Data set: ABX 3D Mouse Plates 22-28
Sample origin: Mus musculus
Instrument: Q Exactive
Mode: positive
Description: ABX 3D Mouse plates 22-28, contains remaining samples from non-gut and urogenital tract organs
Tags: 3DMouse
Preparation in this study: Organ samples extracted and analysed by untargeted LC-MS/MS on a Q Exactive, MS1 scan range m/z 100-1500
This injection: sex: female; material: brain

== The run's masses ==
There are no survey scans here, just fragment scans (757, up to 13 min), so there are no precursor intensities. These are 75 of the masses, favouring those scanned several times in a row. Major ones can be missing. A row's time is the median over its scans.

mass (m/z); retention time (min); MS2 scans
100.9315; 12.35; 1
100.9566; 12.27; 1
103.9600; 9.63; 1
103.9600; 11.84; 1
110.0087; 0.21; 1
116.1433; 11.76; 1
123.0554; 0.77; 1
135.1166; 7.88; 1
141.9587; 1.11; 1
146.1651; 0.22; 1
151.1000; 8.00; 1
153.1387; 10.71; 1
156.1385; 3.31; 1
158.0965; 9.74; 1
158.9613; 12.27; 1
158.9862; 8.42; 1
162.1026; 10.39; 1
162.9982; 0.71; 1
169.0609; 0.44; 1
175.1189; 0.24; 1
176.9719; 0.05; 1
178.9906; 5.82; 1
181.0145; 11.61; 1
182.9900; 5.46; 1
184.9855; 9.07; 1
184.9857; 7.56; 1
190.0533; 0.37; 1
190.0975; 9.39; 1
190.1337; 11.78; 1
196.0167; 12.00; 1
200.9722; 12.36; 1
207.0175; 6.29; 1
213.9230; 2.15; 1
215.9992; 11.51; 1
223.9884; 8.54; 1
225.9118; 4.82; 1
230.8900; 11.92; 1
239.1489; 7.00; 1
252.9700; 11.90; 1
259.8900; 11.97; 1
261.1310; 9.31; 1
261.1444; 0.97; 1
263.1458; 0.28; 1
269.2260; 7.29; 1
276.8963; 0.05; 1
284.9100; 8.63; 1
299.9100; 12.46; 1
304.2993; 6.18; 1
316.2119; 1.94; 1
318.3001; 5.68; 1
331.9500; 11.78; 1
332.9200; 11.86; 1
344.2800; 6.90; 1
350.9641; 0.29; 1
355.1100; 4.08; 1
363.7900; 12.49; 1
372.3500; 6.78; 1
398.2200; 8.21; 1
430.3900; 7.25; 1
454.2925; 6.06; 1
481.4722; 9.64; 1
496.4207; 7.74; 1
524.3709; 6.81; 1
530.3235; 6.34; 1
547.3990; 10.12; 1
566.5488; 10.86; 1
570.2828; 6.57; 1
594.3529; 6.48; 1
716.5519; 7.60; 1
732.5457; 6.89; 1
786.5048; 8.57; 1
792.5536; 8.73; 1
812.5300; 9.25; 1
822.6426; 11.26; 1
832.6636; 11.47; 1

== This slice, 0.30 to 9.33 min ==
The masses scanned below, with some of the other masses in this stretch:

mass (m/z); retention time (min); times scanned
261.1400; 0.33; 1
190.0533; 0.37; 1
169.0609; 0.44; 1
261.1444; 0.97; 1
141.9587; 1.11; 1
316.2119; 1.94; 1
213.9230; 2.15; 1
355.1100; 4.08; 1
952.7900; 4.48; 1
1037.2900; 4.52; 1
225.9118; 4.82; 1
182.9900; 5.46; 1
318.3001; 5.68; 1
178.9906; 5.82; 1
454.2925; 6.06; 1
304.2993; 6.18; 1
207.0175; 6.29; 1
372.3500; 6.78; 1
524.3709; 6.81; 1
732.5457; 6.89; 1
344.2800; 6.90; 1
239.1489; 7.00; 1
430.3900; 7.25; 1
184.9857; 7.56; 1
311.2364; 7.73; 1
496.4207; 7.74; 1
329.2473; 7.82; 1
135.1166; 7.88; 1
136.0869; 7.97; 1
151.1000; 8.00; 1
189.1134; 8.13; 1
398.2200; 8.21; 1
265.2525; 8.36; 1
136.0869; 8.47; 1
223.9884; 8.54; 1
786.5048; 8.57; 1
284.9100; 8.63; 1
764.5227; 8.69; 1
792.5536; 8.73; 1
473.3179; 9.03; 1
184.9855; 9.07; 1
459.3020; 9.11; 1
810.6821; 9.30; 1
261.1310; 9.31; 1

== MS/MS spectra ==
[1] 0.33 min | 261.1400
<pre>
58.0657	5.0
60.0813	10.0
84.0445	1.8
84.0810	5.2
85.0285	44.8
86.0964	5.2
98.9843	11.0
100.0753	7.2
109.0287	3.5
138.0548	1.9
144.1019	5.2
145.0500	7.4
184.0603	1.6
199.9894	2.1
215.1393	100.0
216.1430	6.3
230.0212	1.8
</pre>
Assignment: Fragments with one fitting formula: 84.0810 C5H10N+, 60.0813 C3H10N+.

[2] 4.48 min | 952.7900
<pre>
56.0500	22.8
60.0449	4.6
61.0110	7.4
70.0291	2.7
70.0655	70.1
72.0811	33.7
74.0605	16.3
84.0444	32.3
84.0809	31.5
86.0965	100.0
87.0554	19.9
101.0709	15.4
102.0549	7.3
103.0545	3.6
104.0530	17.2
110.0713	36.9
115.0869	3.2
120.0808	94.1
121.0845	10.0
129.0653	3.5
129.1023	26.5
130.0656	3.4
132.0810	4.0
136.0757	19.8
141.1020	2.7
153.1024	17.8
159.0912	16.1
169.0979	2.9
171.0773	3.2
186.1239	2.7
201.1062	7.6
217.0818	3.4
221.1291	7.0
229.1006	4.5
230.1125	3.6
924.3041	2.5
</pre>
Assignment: Fragments with one fitting formula: 159.0912 C10H11N2+, 153.1024 C8H13N2O+, 136.0757 C8H10NO+, 129.1023 C6H13N2O+, 120.0808 C8H10N+, 110.0713 C5H8N3+, 102.0549 C4H8NO2+, 101.0709 C4H9N2O+, 87.0554 C3H7N2O+, 86.0965 C5H12N+, 84.0809 C5H10N+, 84.0444 C4H6NO+, 74.0605 C3H8NO+, 72.0811 C4H10N+, 70.0655 C4H8N+, 56.0500 C3H6N+. Possible markers: 159.0912 (tryptophan immonium), 136.0757 (tyrosine immonium), 120.0808 (phenylalanine immonium).

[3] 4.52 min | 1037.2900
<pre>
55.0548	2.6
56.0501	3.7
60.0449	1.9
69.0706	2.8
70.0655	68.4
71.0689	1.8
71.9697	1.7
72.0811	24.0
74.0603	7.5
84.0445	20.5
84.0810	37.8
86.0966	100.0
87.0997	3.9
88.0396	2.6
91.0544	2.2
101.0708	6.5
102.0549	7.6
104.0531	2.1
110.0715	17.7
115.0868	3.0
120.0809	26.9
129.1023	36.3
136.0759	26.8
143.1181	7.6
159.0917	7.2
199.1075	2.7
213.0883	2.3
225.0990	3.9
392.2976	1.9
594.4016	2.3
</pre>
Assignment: Fragments with one fitting formula: 159.0917 C10H11N2+, 143.1181 C7H15N2O+, 136.0759 C8H10NO+, 129.1023 C6H13N2O+, 120.0809 C8H10N+, 110.0715 C5H8N3+, 102.0549 C4H8NO2+, 101.0708 C4H9N2O+, 86.0966 C5H12N+, 84.0810 C5H10N+, 84.0445 C4H6NO+, 74.0603 C3H8NO+, 72.0811 C4H10N+, 70.0655 C4H8N+. Possible markers: 136.0759 (tyrosine immonium), 120.0809 (phenylalanine immonium), 110.0715 (histidine immonium).

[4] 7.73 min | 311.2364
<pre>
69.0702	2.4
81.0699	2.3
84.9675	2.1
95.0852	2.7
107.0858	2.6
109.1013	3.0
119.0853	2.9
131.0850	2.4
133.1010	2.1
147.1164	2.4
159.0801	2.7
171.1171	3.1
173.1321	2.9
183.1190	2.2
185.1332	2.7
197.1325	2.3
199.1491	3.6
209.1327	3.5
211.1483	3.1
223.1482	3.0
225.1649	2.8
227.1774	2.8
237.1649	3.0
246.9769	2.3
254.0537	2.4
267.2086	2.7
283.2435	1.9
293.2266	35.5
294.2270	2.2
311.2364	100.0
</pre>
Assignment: Composition C22H31O+; not identified further. Estimated probability 1.00.
Peak assignments: 69.0702 C5H9+ | 81.0699 C6H9+ | 95.0852 C7H11+ | 107.0858 C8H11+ | 109.1013 C8H13+ | 119.0853 C9H11+ (loss of C13H20O) | 131.0850 C10H11+ (loss of C12H20O) | 133.1010 C10H13+ (loss of C12H18O) | 147.1164 C11H15+ (loss of C11H16O) | 159.0801 C11H11O+ (loss of C11H20) | 171.1171 C13H15+ (loss of C9H16O) | 173.1321 C13H17+ (loss of C9H14O) | 185.1332 C14H17+ (loss of C8H14O) | 197.1325 C15H17+ (loss of C7H14O) | 199.1491 C15H19+ (loss of C7H12O) | 209.1327 C16H17+ (loss of C6H14O) | 211.1483 C16H19+ (loss of C6H12O) | 223.1482 C17H19+ (loss of C5H12O) | 225.1649 C17H21+ (loss of C5H10O) | 237.1649 C18H21+ (loss of C4H10O) | 293.2266 C22H29+ (loss of H2O) | 311.2364 precursor

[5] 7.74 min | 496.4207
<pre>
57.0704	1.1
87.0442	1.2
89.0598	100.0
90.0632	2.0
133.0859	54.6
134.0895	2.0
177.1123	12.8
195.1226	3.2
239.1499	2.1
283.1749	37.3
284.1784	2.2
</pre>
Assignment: C26H58NO7+; most likely C26H54O7 as [M+NH4]+. No structure assigned. Estimated probability 0.92. Class: Organooxygen compounds.
Peak assignments: 283.1749 C12H27O7+

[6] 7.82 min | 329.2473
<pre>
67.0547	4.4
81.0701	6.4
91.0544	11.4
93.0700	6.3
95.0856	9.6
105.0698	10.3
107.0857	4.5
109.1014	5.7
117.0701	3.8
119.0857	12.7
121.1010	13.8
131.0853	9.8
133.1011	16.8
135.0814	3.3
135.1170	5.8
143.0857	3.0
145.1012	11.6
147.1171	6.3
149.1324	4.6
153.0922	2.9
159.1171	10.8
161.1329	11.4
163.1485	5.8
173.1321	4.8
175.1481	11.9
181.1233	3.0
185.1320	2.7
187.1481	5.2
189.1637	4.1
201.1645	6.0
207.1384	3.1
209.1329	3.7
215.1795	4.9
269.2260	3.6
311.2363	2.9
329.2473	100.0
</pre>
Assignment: Composition C22H33O2+; not identified further. Estimated probability 1.00. Class: Fatty Acyls.
Peak assignments: 67.0547 C5H7+ | 81.0701 C6H9+ | 91.0544 C7H7+ | 93.0700 C7H9+ | 95.0856 C7H11+ | 105.0698 C8H9+ | 107.0857 C8H11+ | 109.1014 C8H13+ | 117.0701 C9H9+ | 119.0857 C9H11+ | 121.1010 C9H13+ | 131.0853 C10H11+ (loss of C12H22O2) | 133.1011 C10H13+ (loss of C12H20O2) | 135.0814 C9H11O+ (loss of C13H22O) | 135.1170 C10H15+ (loss of C12H18O2) | 143.0857 C11H11+ (loss of C11H22O2) | 145.1012 C11H13+ (loss of C11H20O2) | 147.1171 C11H15+ (loss of C11H18O2) | 149.1324 C11H17+ (loss of C11H16O2) | 159.1171 C12H15+ (loss of C10H18O2) | 161.1329 C12H17+ (loss of C10H16O2) | 163.1485 C12H19+ (loss of C10H14O2) | 173.1321 C13H17+ (loss of C9H16O2) | 175.1481 C13H19+ (loss of C9H14O2) | 181.1233 C11H17O2+ (loss of C11H16) | 185.1320 C14H17+ (loss of C8H16O2) | 187.1481 C14H19+ (loss of C8H14O2) | 189.1637 C14H21+ (loss of C8H12O2) | 201.1645 C15H21+ (loss of C7H12O2) | 207.1384 C13H19O2+ (loss of C9H14) | 215.1795 C16H23+ (loss of C6H10O2) | 269.2260 C20H29+ (loss of C2H4O2) | 311.2363 C22H31O+ (loss of H2O) | 329.2473 precursor

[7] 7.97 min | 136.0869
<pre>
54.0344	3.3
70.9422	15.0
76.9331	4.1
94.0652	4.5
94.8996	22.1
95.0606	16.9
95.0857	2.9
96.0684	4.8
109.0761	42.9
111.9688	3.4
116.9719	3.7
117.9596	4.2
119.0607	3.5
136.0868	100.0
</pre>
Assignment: Composition C7H10N3+; not identified further. Estimated probability 1.00.
Peak assignments: 54.0344 C3H4N+ (loss of C4H6N2) | 94.0652 C6H8N+ (loss of CH2N2) | 95.0606 C5H7N2+ (loss of C2H3N) | 109.0761 C6H9N2+ (loss of HCN) | 119.0607 C7H7N2+ (loss of NH3) | 136.0868 precursor

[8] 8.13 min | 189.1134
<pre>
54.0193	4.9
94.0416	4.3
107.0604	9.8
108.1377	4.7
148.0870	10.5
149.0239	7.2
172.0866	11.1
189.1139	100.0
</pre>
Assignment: Composition C10H13N4+; not identified further. Estimated probability 1.00.
Peak assignments: 107.0604 C6H7N2+ (loss of C4H6N2) | 148.0870 C8H10N3+ (loss of C2H3N) | 172.0866 C10H10N3+ (loss of NH3) | 189.1139 precursor

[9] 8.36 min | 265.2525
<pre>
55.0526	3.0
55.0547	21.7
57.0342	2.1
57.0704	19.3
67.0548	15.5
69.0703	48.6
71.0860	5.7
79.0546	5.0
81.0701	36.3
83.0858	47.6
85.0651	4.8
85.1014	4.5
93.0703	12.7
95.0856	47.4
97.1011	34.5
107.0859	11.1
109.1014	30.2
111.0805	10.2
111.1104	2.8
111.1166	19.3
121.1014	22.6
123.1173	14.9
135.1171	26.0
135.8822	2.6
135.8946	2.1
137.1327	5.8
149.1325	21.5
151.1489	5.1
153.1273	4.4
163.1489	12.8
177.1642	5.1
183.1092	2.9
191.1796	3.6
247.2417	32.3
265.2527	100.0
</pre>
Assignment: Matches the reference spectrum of FA 18:1: C18H34O2, ion [M+H-H2O]+. Double-bond position and branching are not determined. Belongs to fatty acid.
Peak assignments: 55.0547 C4H7+ | 57.0342 C3H5O+ | 57.0704 C4H9+ | 67.0548 C5H7+ (loss of C13H26O) | 69.0703 C5H9+ (loss of C13H24O) | 71.0860 C5H11+ (loss of C13H22O) | 79.0546 C6H7+ (loss of C12H26O) | 81.0701 C6H9+ (loss of C12H24O) | 83.0858 C6H11+ (loss of C12H22O) | 85.0651 C5H9O+ (loss of C13H24) | 85.1014 C6H13+ (loss of C12H20O) | 93.0703 C7H9+ (loss of C11H24O) | 95.0856 C7H11+ (loss of C11H22O) | 97.1011 C7H13+ (loss of C11H20O) | 107.0859 C8H11+ (loss of C10H22O) | 109.1014 C8H13+ (loss of C10H20O) | 111.0805 C7H11O+ (loss of C11H22) | 111.1166 C8H15+ (loss of C10H18O) | 121.1014 C9H13+ (loss of C9H20O) | 123.1173 C9H15+ (loss of C9H18O) | 135.1171 C10H15+ (loss of C8H18O) | 137.1327 C10H17+ (loss of C8H16O) | 149.1325 C11H17+ (loss of C7H16O) | 151.1489 C11H19+ (loss of C7H14O) | 153.1273 C10H17O+ (loss of C8H16) | 163.1489 C12H19+ (loss of C6H14O) | 177.1642 C13H21+ (loss of C5H12O) | 191.1796 C14H23+ (loss of C4H10O) | 247.2417 C18H31+ (loss of H2O) | 265.2527 precursor

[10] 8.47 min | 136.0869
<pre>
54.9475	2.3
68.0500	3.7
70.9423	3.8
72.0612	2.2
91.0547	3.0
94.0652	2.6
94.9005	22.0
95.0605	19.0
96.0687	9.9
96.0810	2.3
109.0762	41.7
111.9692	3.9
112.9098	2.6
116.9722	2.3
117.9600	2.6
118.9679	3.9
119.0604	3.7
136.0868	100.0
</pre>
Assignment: Composition C7H10N3+; not identified further. Estimated probability 1.00.
Peak assignments: 68.0500 C4H6N+ (loss of C3H4N2) | 94.0652 C6H8N+ (loss of CH2N2) | 95.0605 C5H7N2+ (loss of C2H3N) | 96.0810 C6H10N+ (loss of CN2) | 109.0762 C6H9N2+ (loss of HCN) | 119.0604 C7H7N2+ (loss of NH3) | 136.0868 precursor

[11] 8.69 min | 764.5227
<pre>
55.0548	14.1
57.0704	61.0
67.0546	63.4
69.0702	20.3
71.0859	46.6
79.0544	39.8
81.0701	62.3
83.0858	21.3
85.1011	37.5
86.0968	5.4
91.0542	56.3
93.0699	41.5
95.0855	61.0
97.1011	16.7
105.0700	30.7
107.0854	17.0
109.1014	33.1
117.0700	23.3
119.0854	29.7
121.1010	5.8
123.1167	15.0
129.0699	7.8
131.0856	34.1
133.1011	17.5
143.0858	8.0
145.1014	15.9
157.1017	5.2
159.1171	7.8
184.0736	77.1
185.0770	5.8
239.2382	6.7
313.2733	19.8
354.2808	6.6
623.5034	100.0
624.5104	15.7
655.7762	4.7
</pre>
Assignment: Composition C43H75NO8P+; not identified further. Estimated probability 1.00. Class: Glycerophospholipids.
Peak assignments: 55.0548 C4H7+ | 57.0704 C4H9+ | 67.0546 C5H7+ | 69.0702 C5H9+ | 71.0859 C5H11+ | 79.0544 C6H7+ | 81.0701 C6H9+ | 83.0858 C6H11+ | 85.1011 C6H13+ | 86.0968 C5H12N+ | 91.0542 C7H7+ | 93.0699 C7H9+ | 95.0855 C7H11+ | 97.1011 C7H13+ | 105.0700 C8H9+ | 107.0854 C8H11+ | 109.1014 C8H13+ | 117.0700 C9H9+ | 119.0854 C9H11+ | 121.1010 C9H13+ | 123.1167 C9H15+ | 129.0699 C10H9+ | 131.0856 C10H11+ | 133.1011 C10H13+ | 143.0858 C11H11+ | 145.1014 C11H13+ | 157.1017 C12H13+ | 159.1171 C12H15+ | 184.0736 C5H15NO4P+ | 313.2733 C19H37O3+ | 354.2808 C24H36NO+ | 623.5034 C41H67O4+ (loss of C2H8NO4P) | 624.5104 C37H71NO4P+ (loss of C6H4O4)

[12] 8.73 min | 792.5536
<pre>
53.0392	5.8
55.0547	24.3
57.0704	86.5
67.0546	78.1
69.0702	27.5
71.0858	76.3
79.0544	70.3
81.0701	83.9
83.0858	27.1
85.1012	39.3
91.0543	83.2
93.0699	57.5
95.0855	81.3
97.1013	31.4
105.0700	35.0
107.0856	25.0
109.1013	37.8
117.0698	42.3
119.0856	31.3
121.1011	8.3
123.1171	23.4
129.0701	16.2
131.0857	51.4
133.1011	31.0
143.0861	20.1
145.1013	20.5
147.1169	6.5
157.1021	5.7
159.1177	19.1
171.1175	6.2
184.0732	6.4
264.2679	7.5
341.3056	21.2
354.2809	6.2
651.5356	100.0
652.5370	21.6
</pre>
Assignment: Composition C45H79NO8P+; not identified further. Estimated probability 1.00. Class: Glycerophospholipids.
Peak assignments: 53.0392 C4H5+ | 55.0547 C4H7+ | 57.0704 C4H9+ | 67.0546 C5H7+ | 69.0702 C5H9+ | 71.0858 C5H11+ | 79.0544 C6H7+ | 81.0701 C6H9+ | 83.0858 C6H11+ | 85.1012 C6H13+ | 91.0543 C7H7+ | 93.0699 C7H9+ | 95.0855 C7H11+ | 97.1013 C7H13+ | 105.0700 C8H9+ | 107.0856 C8H11+ | 109.1013 C8H13+ | 117.0698 C9H9+ | 119.0856 C9H11+ | 121.1011 C9H13+ | 123.1171 C9H15+ | 129.0701 C10H9+ | 131.0857 C10H11+ | 133.1011 C10H13+ | 143.0861 C11H11+ | 145.1013 C11H13+ | 147.1169 C11H15+ | 157.1021 C12H13+ | 159.1177 C12H15+ | 171.1175 C13H15+ | 184.0732 C5H15NO4P+ | 264.2679 C18H34N+ | 341.3056 C21H41O3+ | 651.5356 C43H71O4+ (loss of C2H8NO4P)

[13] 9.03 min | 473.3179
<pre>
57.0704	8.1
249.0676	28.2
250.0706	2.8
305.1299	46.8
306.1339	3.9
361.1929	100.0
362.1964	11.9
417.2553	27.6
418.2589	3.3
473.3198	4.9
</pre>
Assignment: C29H46O3P+; most likely C29H45O3P as [M+H]+. No structure assigned. Estimated probability 0.94. Class: Benzene and substituted derivatives.
Structure candidates for C29H45O3P [M+H]+, most likely first: CC(C)(C)c1ccc(OP(C)(=O)Oc2ccc(C(C)(C)C)cc2C(C)(C)C)c(C(C)(C)C)c1 (0.25) | bis(2,4-ditert-butylphenyl) methyl phosphite, COP(Oc1ccc(C(C)(C)C)cc1C(C)(C)C)Oc1ccc(C(C)(C)C)cc1C(C)(C)C (0.14) | Cc1cc(C(C)(C)C)c(OP(O)Oc2ccc(C(C)(C)C)cc2C(C)(C)C)c(C(C)(C)C)c1 (0.11) | none of these (0.50)
Peak assignments: 57.0704 C4H9+ | 249.0676 C13H14O3P+ | 305.1299 C17H22O3P+ (loss of C12H24) | 361.1929 C21H30O3P+ (loss of C8H16) | 417.2553 C25H38O3P+ (loss of C4H8) | 473.3198 precursor

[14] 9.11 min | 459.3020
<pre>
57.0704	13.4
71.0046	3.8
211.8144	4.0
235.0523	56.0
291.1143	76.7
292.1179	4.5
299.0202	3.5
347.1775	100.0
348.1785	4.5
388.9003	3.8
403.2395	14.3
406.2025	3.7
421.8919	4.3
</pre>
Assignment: C28H44O3P+; most likely C28H43O3P as [M+H]+. No structure assigned. Estimated probability 0.90. Class: Benzene and substituted derivatives.
Structure candidates for C28H43O3P [M+H]+, most likely first: bis(2,4-ditert-butylphenyl) hydrogen phosphite, CC(C)(C)c1ccc(OP(O)Oc2ccc(C(C)(C)C)cc2C(C)(C)C)c(C(C)(C)C)c1 (0.49) | bis(3,5-ditert-butylphenyl) hydrogen phosphite, CC(C)(C)c1cc(OP(O)Oc2cc(C(C)(C)C)cc(C(C)(C)C)c2)cc(C(C)(C)C)c1 (0.03) | bis(3,4-ditert-butylphenyl) hydrogen phosphite, CC(C)(C)c1ccc(OP(O)Oc2ccc(C(C)(C)C)c(C(C)(C)C)c2)cc1C(C)(C)C (0.03) | none of these (0.45)
Peak assignments: 57.0704 C4H9+ | 235.0523 C12H12O3P+ | 291.1143 C16H20O3P+ (loss of C12H24) | 347.1775 C20H28O3P+ (loss of C8H16) | 403.2395 C24H36O3P+ (loss of C4H8)

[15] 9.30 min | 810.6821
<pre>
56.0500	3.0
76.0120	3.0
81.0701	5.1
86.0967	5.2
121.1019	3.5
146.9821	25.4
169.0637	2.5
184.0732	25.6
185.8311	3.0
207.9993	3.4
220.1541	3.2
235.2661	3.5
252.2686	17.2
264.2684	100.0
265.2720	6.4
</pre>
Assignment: Fragments are those of a hexosylceramide. Mass fits HexCer 18:1;O2/24:1, C48H91NO8, as [M+H]+.
Peak assignments: 81.0701 C6H9+ | 252.2686 C17H34N+ | 264.2684 C18H34N+

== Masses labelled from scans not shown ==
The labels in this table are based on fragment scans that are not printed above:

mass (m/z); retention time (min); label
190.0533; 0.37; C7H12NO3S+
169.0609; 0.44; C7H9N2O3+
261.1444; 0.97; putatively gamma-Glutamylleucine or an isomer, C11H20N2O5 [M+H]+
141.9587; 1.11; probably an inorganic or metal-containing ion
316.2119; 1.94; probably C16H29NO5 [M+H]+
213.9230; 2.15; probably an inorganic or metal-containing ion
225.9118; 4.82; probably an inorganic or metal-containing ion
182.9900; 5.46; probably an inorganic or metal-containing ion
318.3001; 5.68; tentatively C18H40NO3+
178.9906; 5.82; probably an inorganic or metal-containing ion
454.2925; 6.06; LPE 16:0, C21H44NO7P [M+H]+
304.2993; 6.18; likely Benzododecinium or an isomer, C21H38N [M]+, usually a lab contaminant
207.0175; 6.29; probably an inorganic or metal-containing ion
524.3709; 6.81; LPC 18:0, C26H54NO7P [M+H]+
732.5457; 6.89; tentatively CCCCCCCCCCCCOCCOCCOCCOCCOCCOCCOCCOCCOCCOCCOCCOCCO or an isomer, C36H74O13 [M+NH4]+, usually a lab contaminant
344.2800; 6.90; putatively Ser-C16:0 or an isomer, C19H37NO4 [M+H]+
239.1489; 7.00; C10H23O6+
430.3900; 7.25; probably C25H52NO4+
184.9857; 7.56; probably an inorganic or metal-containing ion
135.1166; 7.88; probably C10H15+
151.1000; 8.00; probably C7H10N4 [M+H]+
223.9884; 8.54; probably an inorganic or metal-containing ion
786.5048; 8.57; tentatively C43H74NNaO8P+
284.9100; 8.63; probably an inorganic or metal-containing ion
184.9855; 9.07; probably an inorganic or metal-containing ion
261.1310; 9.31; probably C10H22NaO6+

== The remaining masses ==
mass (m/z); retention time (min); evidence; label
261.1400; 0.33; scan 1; no label
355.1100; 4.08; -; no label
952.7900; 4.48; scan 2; no label
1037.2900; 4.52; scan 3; no label
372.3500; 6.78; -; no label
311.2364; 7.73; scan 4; C22H31O+
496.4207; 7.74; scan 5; probably C26H54O7 [M+NH4]+, in a PEG-type series, so probably a contaminant
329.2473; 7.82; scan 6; C22H33O2+
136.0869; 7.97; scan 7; C7H10N3+
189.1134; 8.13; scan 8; C10H13N4+
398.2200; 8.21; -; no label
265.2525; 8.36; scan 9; putatively FA 18:1, C18H34O2 [M+H-H2O]+
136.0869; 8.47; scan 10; C7H10N3+
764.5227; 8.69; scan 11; C43H75NO8P+
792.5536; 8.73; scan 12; C45H79NO8P+
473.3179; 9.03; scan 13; probably C29H45O3P [M+H]+
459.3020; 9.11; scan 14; probably C28H43O3P [M+H]+
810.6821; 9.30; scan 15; HexCer 18:1;O2/24:1, C48H91NO8 [M+H]+